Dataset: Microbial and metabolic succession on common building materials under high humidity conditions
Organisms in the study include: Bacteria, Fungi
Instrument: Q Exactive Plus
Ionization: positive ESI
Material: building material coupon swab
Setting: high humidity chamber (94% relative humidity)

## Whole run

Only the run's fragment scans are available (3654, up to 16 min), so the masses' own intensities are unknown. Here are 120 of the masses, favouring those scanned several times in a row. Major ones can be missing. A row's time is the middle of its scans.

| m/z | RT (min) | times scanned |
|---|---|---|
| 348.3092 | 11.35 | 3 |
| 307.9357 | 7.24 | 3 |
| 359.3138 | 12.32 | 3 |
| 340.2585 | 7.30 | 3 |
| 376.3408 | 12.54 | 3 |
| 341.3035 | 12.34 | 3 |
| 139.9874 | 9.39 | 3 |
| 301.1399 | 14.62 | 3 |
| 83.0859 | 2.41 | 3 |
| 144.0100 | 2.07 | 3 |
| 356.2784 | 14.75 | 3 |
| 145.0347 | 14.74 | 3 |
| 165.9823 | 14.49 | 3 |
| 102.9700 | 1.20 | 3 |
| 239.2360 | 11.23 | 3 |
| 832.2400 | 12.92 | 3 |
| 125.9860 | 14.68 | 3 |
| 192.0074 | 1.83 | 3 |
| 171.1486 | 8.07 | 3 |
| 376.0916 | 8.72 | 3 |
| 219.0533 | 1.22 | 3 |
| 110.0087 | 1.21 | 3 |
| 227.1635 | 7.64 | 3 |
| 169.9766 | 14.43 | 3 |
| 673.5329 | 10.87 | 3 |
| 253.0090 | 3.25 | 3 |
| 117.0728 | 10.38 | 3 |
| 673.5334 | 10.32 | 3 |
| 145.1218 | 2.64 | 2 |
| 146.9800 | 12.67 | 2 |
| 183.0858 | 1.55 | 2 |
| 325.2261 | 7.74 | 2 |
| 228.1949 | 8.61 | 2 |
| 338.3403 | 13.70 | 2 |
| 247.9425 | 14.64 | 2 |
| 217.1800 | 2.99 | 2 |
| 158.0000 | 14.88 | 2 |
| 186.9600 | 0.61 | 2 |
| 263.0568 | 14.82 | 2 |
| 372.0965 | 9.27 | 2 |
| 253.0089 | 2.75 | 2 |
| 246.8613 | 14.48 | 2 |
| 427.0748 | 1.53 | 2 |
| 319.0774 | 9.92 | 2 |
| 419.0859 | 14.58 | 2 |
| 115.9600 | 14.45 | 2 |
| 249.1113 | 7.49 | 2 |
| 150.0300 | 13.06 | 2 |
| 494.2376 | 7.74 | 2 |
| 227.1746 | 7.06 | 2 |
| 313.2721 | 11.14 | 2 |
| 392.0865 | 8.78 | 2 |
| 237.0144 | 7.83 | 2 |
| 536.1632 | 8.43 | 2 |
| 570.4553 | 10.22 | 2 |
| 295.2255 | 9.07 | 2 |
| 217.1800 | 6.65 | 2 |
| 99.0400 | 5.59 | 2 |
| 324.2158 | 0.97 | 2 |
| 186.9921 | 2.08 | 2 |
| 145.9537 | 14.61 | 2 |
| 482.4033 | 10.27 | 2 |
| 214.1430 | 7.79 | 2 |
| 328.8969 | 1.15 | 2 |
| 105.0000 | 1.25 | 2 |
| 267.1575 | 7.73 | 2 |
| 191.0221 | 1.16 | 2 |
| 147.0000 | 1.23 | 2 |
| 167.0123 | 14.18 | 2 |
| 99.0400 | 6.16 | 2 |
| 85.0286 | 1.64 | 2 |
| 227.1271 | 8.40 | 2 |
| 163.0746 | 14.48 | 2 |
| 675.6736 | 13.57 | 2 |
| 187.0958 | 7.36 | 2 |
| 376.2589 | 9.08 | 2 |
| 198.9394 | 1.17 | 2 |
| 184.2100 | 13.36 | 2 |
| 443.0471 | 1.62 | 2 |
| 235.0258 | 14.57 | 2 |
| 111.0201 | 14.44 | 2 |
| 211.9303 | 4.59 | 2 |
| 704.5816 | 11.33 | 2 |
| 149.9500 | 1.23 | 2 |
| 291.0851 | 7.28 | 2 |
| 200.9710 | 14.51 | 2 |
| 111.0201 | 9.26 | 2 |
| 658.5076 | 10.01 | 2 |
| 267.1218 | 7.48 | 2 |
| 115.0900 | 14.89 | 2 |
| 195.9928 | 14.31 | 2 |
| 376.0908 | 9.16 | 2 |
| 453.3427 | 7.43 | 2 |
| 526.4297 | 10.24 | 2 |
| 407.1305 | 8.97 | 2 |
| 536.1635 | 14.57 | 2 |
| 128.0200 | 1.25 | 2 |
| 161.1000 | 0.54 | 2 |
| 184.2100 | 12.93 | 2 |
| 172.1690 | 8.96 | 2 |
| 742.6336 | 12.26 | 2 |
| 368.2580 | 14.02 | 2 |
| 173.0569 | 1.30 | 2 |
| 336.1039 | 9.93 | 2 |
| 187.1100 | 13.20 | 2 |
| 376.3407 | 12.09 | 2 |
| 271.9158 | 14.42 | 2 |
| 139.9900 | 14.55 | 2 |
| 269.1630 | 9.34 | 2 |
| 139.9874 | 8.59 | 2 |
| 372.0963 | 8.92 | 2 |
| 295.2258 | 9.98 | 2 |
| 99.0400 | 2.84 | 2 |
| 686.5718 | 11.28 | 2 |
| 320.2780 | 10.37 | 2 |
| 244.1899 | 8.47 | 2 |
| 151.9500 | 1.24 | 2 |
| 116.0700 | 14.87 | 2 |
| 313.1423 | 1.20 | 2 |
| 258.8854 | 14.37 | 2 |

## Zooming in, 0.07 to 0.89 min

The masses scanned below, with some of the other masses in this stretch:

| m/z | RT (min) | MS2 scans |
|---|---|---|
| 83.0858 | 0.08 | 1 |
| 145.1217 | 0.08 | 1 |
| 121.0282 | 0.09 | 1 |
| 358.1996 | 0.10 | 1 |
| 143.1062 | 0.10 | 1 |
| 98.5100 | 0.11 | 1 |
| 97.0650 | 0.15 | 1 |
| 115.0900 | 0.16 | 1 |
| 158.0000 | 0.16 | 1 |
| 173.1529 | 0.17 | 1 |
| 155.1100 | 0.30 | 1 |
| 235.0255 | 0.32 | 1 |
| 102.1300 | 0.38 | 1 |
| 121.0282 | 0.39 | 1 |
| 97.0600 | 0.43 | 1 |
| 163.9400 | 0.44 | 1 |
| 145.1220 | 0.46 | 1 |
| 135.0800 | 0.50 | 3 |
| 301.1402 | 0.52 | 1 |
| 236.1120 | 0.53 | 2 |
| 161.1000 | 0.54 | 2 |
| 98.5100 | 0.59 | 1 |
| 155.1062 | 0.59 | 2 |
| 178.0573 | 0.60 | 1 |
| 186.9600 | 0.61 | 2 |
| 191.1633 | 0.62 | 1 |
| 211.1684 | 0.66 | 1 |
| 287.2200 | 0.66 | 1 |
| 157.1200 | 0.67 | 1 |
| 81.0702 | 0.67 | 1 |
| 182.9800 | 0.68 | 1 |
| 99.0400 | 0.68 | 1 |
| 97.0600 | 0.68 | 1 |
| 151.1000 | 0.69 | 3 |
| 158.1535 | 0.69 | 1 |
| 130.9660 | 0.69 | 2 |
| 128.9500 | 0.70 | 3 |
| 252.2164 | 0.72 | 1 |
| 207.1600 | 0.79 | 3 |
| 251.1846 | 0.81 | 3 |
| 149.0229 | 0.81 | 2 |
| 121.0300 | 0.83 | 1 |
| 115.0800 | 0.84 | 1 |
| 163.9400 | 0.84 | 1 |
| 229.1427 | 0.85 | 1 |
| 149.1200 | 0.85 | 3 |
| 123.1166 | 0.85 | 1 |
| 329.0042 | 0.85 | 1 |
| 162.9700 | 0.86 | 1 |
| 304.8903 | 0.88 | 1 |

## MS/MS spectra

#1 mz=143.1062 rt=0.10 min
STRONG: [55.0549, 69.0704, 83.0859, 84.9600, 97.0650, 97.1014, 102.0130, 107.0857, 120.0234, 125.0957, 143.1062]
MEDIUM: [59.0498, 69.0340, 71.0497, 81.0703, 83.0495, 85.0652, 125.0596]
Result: Likely formula C8H14O2 ([M+H]+, ion C8H15O2+). (p = 0.80).
Peaks: m/z 143.1062 C8H15O2+ (precursor); m/z 125.0957 C8H13O+ (H2O lost); m/z 107.0857 C8H11+ (2 H2O lost); m/z 97.1014 C7H13+ (CH2O2 lost); m/z 97.0650 C6H9O+ (C2H6O lost); m/z 85.0652 C5H9O+ (C3H6O lost); m/z 83.0859 C6H11+ (C2H4O2 lost); m/z 83.0495 C5H7O+ (C3H8O lost); m/z 81.0703 C6H9+ (C2H6O2 lost); m/z 71.0497 C4H7O+ (C4H8O lost); m/z 69.0704 C5H9+ (C3H6O2 lost); m/z 69.0340 C4H5O+ (C4H10O lost); m/z 59.0498 C3H7O+ (C5H8O lost); m/z 55.0549 C4H7+ (C4H8O2 lost)

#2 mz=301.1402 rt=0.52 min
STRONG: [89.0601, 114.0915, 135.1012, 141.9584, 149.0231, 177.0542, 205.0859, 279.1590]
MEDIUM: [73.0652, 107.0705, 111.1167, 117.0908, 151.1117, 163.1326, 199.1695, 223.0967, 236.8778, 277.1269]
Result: Likely formula C16H22O4 ([M+Na]+, ion C16H22NaO4+). (p = 0.92). Class: Benzene and substituted derivatives.
Candidates for C16H22O4 [M+Na]+, with the chance of each: Dibutyl phthalate, CCCCOC(=O)c1ccccc1C(=O)OCCCC 17%; Diisobutyl phthalate, CC(C)COC(=O)c1ccccc1C(=O)OCC(C)C 10%; Dibutyl terephthalate, CCCCOC(=O)c1ccc(C(=O)OCCCC)cc1 8%; other 65%
Peaks: m/z 223.0967 C12H15O4+ (C4H7Na lost); m/z 205.0859 C12H13O3+ (C4H9NaO lost); m/z 177.0542 C10H9O3+; m/z 163.1326 C8H19O3+; m/z 151.1117 C10H15O+; m/z 149.0231 C8H5O3+; m/z 135.1012 C6H15O3+; m/z 117.0908 C6H13O2+; m/z 111.1167 C8H15+; m/z 107.0705 C4H11O3+; m/z 73.0652 C4H9O+

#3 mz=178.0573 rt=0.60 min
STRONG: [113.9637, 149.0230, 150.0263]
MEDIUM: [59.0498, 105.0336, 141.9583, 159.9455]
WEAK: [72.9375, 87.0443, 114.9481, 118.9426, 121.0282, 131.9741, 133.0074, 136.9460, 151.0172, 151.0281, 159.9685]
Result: Losses from the precursor: C2H4 to 150.0263.

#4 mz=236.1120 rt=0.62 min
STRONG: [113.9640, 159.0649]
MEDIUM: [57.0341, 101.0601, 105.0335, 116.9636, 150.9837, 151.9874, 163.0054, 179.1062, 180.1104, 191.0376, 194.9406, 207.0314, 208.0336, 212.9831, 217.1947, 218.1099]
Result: [M+NH4]+ of C9H14O6; probably triacetin, CC(=O)OCC(COC(C)=O)OC(C)=O or a near isomer. (p = 0.75).
Candidates for C9H14O6 [M+NH4]+, with the chance of each: triacetin, CC(=O)OCC(COC(C)=O)OC(C)=O 37%; 1,1-diacetyloxypropan-2-yl acetate, CC(=O)OC(C)C(OC(C)=O)OC(C)=O 8%; other 55%
Peaks: m/z 159.0649 C7H11O4+ (C2H7NO2 lost); m/z 105.0335 C7H5O+; m/z 101.0601 C5H9O2+; m/z 57.0341 C3H5O+

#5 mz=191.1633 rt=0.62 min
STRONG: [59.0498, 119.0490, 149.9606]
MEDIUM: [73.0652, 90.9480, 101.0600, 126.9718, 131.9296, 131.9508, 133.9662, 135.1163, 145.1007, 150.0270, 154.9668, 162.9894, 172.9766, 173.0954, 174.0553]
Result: Best ion formula, uncertain: C10H23O3+. A better scan would help confirm this. Some main peaks are unassigned, so the spectrum may be mixed.

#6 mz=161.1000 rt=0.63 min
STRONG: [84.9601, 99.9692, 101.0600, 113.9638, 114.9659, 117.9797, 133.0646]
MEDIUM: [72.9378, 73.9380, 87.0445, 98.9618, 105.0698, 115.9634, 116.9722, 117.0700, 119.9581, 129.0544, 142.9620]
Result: Not annotated.

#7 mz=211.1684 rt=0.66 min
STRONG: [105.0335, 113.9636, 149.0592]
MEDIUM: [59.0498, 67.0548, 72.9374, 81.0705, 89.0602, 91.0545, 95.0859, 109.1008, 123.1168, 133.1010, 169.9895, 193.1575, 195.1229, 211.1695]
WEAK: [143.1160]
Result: Likely formula C13H22O2 ([M+H]+, ion C13H23O2+). Some main peaks are unassigned, so the spectrum may be mixed.

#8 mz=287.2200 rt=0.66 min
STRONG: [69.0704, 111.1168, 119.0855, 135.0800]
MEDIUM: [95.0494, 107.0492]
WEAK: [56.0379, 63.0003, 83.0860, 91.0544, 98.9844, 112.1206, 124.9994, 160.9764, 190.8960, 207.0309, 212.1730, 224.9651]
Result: [M+H]+ of C16H30O4, probably 2,2,4-Trimethyl-1,3-pentadienol diisobutyrate, CC(C)C(=O)OCC(C)(C)C(OC(=O)C(C)C)C(C)C. (p = 0.81).
Candidates for C16H30O4 [M+H]+, with the chance of each: 2,2,4-Trimethyl-1,3-pentadienol diisobutyrate, CC(C)C(=O)OCC(C)(C)C(OC(=O)C(C)C)C(C)C 81%; other 19%
Peaks: m/z 135.0800 C9H11O+; m/z 119.0855 C9H11+; m/z 111.1168 C8H15+; m/z 107.0492 C7H7O+; m/z 95.0494 C6H7O+; m/z 69.0704 C5H9+

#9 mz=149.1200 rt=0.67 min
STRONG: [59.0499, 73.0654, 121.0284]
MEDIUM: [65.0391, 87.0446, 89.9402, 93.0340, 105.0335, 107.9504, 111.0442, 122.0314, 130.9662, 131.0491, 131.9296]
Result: No confident match or formula.

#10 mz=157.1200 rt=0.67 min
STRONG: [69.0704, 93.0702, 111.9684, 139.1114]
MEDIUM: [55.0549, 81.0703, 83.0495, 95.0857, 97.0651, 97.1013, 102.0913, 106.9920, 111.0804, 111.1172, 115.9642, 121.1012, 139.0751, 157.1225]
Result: Likely formula C9H16O2 ([M+H]+, ion C9H17O2+). (p = 0.98).
Candidates for C9H16O2 [M+H]+, with the chance of each: Delta-nonalactone, CCCCC1CCCC(=O)O1 11%; Hept-trans-2-en-1-yl acetate, CCCCC=CCOC(C)=O 7%; Allyl hexanoate, C=CCOC(=O)CCCCC 7%; hex-2-en-1-yl propanoate, CCCC=CCOC(=O)CC 4%; other 71%
Peaks: m/z 157.1225 C9H17O2+ (precursor); m/z 139.1114 C9H15O+ (H2O lost); m/z 121.1012 C9H13+ (2 H2O lost); m/z 111.1172 C8H15+ (CH2O2 lost); m/z 111.0804 C7H11O+ (C2H6O lost); m/z 97.1013 C7H13+ (C2H4O2 lost); m/z 97.0651 C6H9O+ (C3H8O lost); m/z 95.0857 C7H11+ (C2H6O2 lost); m/z 93.0702 C7H9+; m/z 83.0495 C5H7O+ (C4H10O lost); m/z 81.0703 C6H9+ (C3H8O2 lost); m/z 69.0704 C5H9+ (C4H8O2 lost); m/z 55.0549 C4H7+

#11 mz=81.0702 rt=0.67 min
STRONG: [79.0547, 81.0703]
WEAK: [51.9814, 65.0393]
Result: The ion is C6H9+. A better scan would help confirm this.

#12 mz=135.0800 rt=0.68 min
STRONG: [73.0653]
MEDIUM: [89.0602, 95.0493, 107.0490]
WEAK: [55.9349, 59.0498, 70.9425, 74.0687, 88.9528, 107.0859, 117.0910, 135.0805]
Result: The ion is C9H11O+.

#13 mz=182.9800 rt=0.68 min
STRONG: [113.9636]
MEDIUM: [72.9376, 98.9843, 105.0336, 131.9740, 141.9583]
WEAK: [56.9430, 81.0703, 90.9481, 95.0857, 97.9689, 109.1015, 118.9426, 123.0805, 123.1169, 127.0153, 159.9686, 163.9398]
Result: Likely inorganic or metal-containing ion. (p = 0.80)

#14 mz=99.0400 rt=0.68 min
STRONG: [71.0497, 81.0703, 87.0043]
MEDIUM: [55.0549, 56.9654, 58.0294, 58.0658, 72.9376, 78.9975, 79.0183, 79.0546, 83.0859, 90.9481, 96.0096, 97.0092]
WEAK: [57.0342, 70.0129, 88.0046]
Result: Unassigned.

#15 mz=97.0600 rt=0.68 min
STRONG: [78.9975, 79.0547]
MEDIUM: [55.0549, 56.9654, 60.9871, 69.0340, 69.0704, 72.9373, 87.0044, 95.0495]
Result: Unknown.

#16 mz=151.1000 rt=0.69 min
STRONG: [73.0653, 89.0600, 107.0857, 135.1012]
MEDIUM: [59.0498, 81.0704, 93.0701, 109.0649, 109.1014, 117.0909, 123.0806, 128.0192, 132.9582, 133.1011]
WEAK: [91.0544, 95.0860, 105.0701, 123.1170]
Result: Fragments with one fitting formula: 109.1014 C8H13+, 107.0857 C8H11+, 93.0701 C7H9+, 81.0704 C6H9+.

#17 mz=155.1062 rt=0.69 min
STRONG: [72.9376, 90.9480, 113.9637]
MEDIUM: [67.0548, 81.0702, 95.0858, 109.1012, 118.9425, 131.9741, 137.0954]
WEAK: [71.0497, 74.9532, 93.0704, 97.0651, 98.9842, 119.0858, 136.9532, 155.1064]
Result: Likely formula C9H14O2 ([M+H]+, ion C9H15O2+). Some main peaks are unassigned, so the spectrum may be mixed.

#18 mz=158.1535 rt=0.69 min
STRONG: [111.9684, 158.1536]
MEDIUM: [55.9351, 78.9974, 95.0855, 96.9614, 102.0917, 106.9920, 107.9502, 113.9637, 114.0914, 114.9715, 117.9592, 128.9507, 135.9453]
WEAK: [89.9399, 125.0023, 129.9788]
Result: Best ion formula, uncertain: C9H20NO+. Some main peaks are unassigned, so the spectrum may be mixed.

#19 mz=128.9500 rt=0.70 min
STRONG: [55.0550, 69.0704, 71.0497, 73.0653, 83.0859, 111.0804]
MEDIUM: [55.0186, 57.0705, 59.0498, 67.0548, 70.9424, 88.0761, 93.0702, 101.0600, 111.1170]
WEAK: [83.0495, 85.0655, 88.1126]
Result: Not annotated.

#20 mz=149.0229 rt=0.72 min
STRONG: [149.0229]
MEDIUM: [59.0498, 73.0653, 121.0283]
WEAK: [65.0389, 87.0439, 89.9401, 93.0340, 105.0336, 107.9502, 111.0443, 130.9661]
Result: The ion is C8H5O3+.

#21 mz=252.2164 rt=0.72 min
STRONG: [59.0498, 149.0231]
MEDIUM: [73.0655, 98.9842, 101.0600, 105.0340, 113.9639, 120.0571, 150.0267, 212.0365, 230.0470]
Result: Best ion formula, uncertain: C12H30NO4+. The call may need more than this one scan. Some main peaks are unassigned, so the spectrum may be mixed.

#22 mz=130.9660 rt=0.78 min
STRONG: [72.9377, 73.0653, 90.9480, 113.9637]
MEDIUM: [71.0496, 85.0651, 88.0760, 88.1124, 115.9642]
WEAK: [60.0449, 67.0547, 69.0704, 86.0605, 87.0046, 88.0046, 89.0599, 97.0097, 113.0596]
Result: Probably not a sample metabolite as such: iron adduct ion, FeC2H5NO2+. (p = 0.97)

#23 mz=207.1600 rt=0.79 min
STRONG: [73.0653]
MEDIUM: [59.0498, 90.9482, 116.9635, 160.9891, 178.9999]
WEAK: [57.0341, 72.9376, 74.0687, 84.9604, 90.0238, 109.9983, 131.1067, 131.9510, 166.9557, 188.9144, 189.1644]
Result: Likely formula C10H22O4 ([M+H]+, ion C10H23O4+). (p = 0.85). Class: Organooxygen compounds. A better scan would help confirm this.
Candidates for C10H22O4 [M+H]+, with the chance of each: COCC(C)OCC(C)OCC(C)O 34%; 2-[2-(2-methoxypropoxy)propoxy]propan-1-ol, COC(C)COC(C)COC(C)CO 7%; 1-[2-(2-methoxypropoxy)propoxy]propan-2-ol, COC(C)COC(C)COCC(C)O 3%; other 56%
Peaks: m/z 73.0653 C4H9O+; m/z 59.0498 C3H7O+

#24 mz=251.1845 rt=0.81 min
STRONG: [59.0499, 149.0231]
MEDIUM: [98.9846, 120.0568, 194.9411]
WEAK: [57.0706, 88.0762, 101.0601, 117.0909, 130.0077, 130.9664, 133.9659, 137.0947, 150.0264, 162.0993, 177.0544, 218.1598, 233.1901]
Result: Best ion formula, uncertain: C12H27O5+. The call may need more than this one scan. Some main peaks are unassigned, so the spectrum may be mixed.

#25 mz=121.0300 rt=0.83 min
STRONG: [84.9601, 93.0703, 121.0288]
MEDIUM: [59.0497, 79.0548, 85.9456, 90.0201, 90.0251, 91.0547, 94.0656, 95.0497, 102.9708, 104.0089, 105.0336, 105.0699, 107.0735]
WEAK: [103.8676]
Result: Best ion formula, uncertain: C7H5O2+. Some main peaks are unassigned, so the spectrum may be mixed.

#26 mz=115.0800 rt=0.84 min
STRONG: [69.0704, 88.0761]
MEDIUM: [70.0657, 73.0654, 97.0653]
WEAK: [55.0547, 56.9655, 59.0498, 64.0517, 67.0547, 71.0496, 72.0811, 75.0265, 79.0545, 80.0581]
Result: No confident match or formula.

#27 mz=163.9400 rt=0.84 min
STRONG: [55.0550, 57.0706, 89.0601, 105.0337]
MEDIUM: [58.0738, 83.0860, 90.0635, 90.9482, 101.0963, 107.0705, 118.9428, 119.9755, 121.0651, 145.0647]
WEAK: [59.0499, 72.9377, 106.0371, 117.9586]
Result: No annotation.

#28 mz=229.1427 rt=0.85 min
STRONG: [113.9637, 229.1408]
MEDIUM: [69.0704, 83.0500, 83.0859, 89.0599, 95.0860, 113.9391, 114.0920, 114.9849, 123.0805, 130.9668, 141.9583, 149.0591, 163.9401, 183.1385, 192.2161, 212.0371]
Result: Best ion formula, uncertain: C10H22NaO4+. This ion alone may not settle the call. Some main peaks are unassigned, so the spectrum may be mixed.

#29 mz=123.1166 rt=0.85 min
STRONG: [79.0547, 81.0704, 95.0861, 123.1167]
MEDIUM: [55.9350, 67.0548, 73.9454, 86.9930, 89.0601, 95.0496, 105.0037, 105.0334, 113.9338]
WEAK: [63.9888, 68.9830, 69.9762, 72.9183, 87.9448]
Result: Best ion formula, uncertain: C9H15+. Possibly formed in the source. (p = 0.83).
Peaks: m/z 123.1167 C9H15+ (precursor); m/z 95.0861 C7H11+ (C2H4 lost); m/z 81.0704 C6H9+ (C3H6 lost); m/z 79.0547 C6H7+ (C3H8 lost); m/z 67.0548 C5H7+ (C4H8 lost)

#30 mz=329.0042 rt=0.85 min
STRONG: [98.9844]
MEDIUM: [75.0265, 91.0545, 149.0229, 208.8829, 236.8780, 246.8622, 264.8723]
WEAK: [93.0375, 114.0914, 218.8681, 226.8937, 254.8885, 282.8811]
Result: Likely inorganic or metal-containing ion. A better scan would help confirm this. (p = 0.78)

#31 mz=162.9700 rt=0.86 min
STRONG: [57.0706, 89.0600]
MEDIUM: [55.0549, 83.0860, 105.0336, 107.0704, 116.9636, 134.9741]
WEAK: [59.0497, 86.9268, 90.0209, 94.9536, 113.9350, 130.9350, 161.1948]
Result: Unassigned.

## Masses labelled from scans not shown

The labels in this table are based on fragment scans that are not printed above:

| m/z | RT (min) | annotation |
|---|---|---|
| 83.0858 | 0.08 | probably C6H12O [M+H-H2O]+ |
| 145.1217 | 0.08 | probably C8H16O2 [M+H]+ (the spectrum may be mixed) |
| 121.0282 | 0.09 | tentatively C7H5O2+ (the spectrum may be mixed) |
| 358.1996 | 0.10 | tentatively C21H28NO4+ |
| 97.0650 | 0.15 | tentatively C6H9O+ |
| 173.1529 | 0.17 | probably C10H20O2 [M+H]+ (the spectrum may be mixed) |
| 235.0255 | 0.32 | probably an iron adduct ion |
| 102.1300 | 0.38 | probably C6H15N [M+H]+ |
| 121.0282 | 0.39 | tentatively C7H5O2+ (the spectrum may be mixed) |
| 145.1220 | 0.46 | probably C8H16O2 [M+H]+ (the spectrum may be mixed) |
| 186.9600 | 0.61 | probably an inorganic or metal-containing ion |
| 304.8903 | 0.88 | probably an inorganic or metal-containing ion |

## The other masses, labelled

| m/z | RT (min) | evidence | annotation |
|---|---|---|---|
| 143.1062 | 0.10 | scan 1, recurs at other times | probably C8H14O2 [M+H]+ (perhaps background, or a peak's tail) |
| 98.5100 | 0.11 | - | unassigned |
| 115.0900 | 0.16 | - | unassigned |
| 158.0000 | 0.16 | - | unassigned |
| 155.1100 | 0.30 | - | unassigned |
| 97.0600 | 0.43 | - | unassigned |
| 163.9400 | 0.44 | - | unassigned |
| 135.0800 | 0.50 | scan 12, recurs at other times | probably C9H11O+ (perhaps background, or a peak's tail) |
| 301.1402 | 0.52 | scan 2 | probably C16H22O4 [M+Na]+ |
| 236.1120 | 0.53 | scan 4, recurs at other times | likely triacetin or an isomer, C9H14O6 [M+NH4]+ (perhaps background, or a peak's tail) |
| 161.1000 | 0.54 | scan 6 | unassigned |
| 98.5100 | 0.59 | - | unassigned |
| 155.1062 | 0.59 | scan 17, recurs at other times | probably C9H14O2 [M+H]+ (the spectrum may be mixed) (perhaps background, or a peak's tail) |
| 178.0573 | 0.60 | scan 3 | unassigned |
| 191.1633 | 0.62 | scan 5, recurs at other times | tentatively C10H23O3+ (the spectrum may be mixed) (perhaps background, or a peak's tail) |
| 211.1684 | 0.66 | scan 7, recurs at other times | probably C13H22O2 [M+H]+ (the spectrum may be mixed) (perhaps background, or a peak's tail) |
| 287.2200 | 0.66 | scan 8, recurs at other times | likely 2,2,4-Trimethyl-1,3-pentadienol diisobutyrate, C16H30O4 [M+H]+, usually a lab contaminant (perhaps background, or a peak's tail) |
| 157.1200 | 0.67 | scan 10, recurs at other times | probably C9H16O2 [M+H]+ (perhaps background, or a peak's tail) |
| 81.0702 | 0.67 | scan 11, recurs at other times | probably C6H9+ (perhaps background, or a peak's tail) |
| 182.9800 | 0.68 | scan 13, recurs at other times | probably an inorganic or metal-containing ion (perhaps background, or a peak's tail) |
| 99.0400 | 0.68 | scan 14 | unassigned |
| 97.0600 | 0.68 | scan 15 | unassigned |
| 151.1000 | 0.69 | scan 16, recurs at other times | unassigned (perhaps background, or a peak's tail) |
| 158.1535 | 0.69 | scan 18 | tentatively C9H20NO+ (the spectrum may be mixed) |
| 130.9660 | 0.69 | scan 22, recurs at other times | probably an iron adduct ion (perhaps background, or a peak's tail) |
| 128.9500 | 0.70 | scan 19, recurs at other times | unassigned (perhaps background, or a peak's tail) |
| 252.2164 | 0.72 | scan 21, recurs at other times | tentatively C12H30NO4+ (the spectrum may be mixed) (perhaps background, or a peak's tail) |
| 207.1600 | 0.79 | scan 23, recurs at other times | probably C10H22O4 [M+H]+ (perhaps background, or a peak's tail) |
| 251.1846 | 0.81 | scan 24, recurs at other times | tentatively C12H27O5+ (the spectrum may be mixed) (perhaps background, or a peak's tail) |
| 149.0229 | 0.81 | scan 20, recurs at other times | probably C8H5O3+ (perhaps background, or a peak's tail) |
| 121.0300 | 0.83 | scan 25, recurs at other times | tentatively C7H5O2+ (the spectrum may be mixed) (perhaps background, or a peak's tail) |
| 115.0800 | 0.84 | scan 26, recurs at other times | unassigned (perhaps background, or a peak's tail) |
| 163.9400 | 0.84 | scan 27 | unassigned |
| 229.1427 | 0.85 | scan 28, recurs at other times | tentatively C10H22NaO4+ (the spectrum may be mixed) (perhaps background, or a peak's tail) |
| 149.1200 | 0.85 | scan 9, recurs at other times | unassigned (perhaps background, or a peak's tail) |
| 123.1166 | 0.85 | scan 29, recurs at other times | tentatively C9H15+ (perhaps background, or a peak's tail) |
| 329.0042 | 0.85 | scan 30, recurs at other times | probably an inorganic or metal-containing ion (perhaps background, or a peak's tail) |
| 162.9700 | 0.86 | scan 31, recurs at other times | unassigned (perhaps background, or a peak's tail) |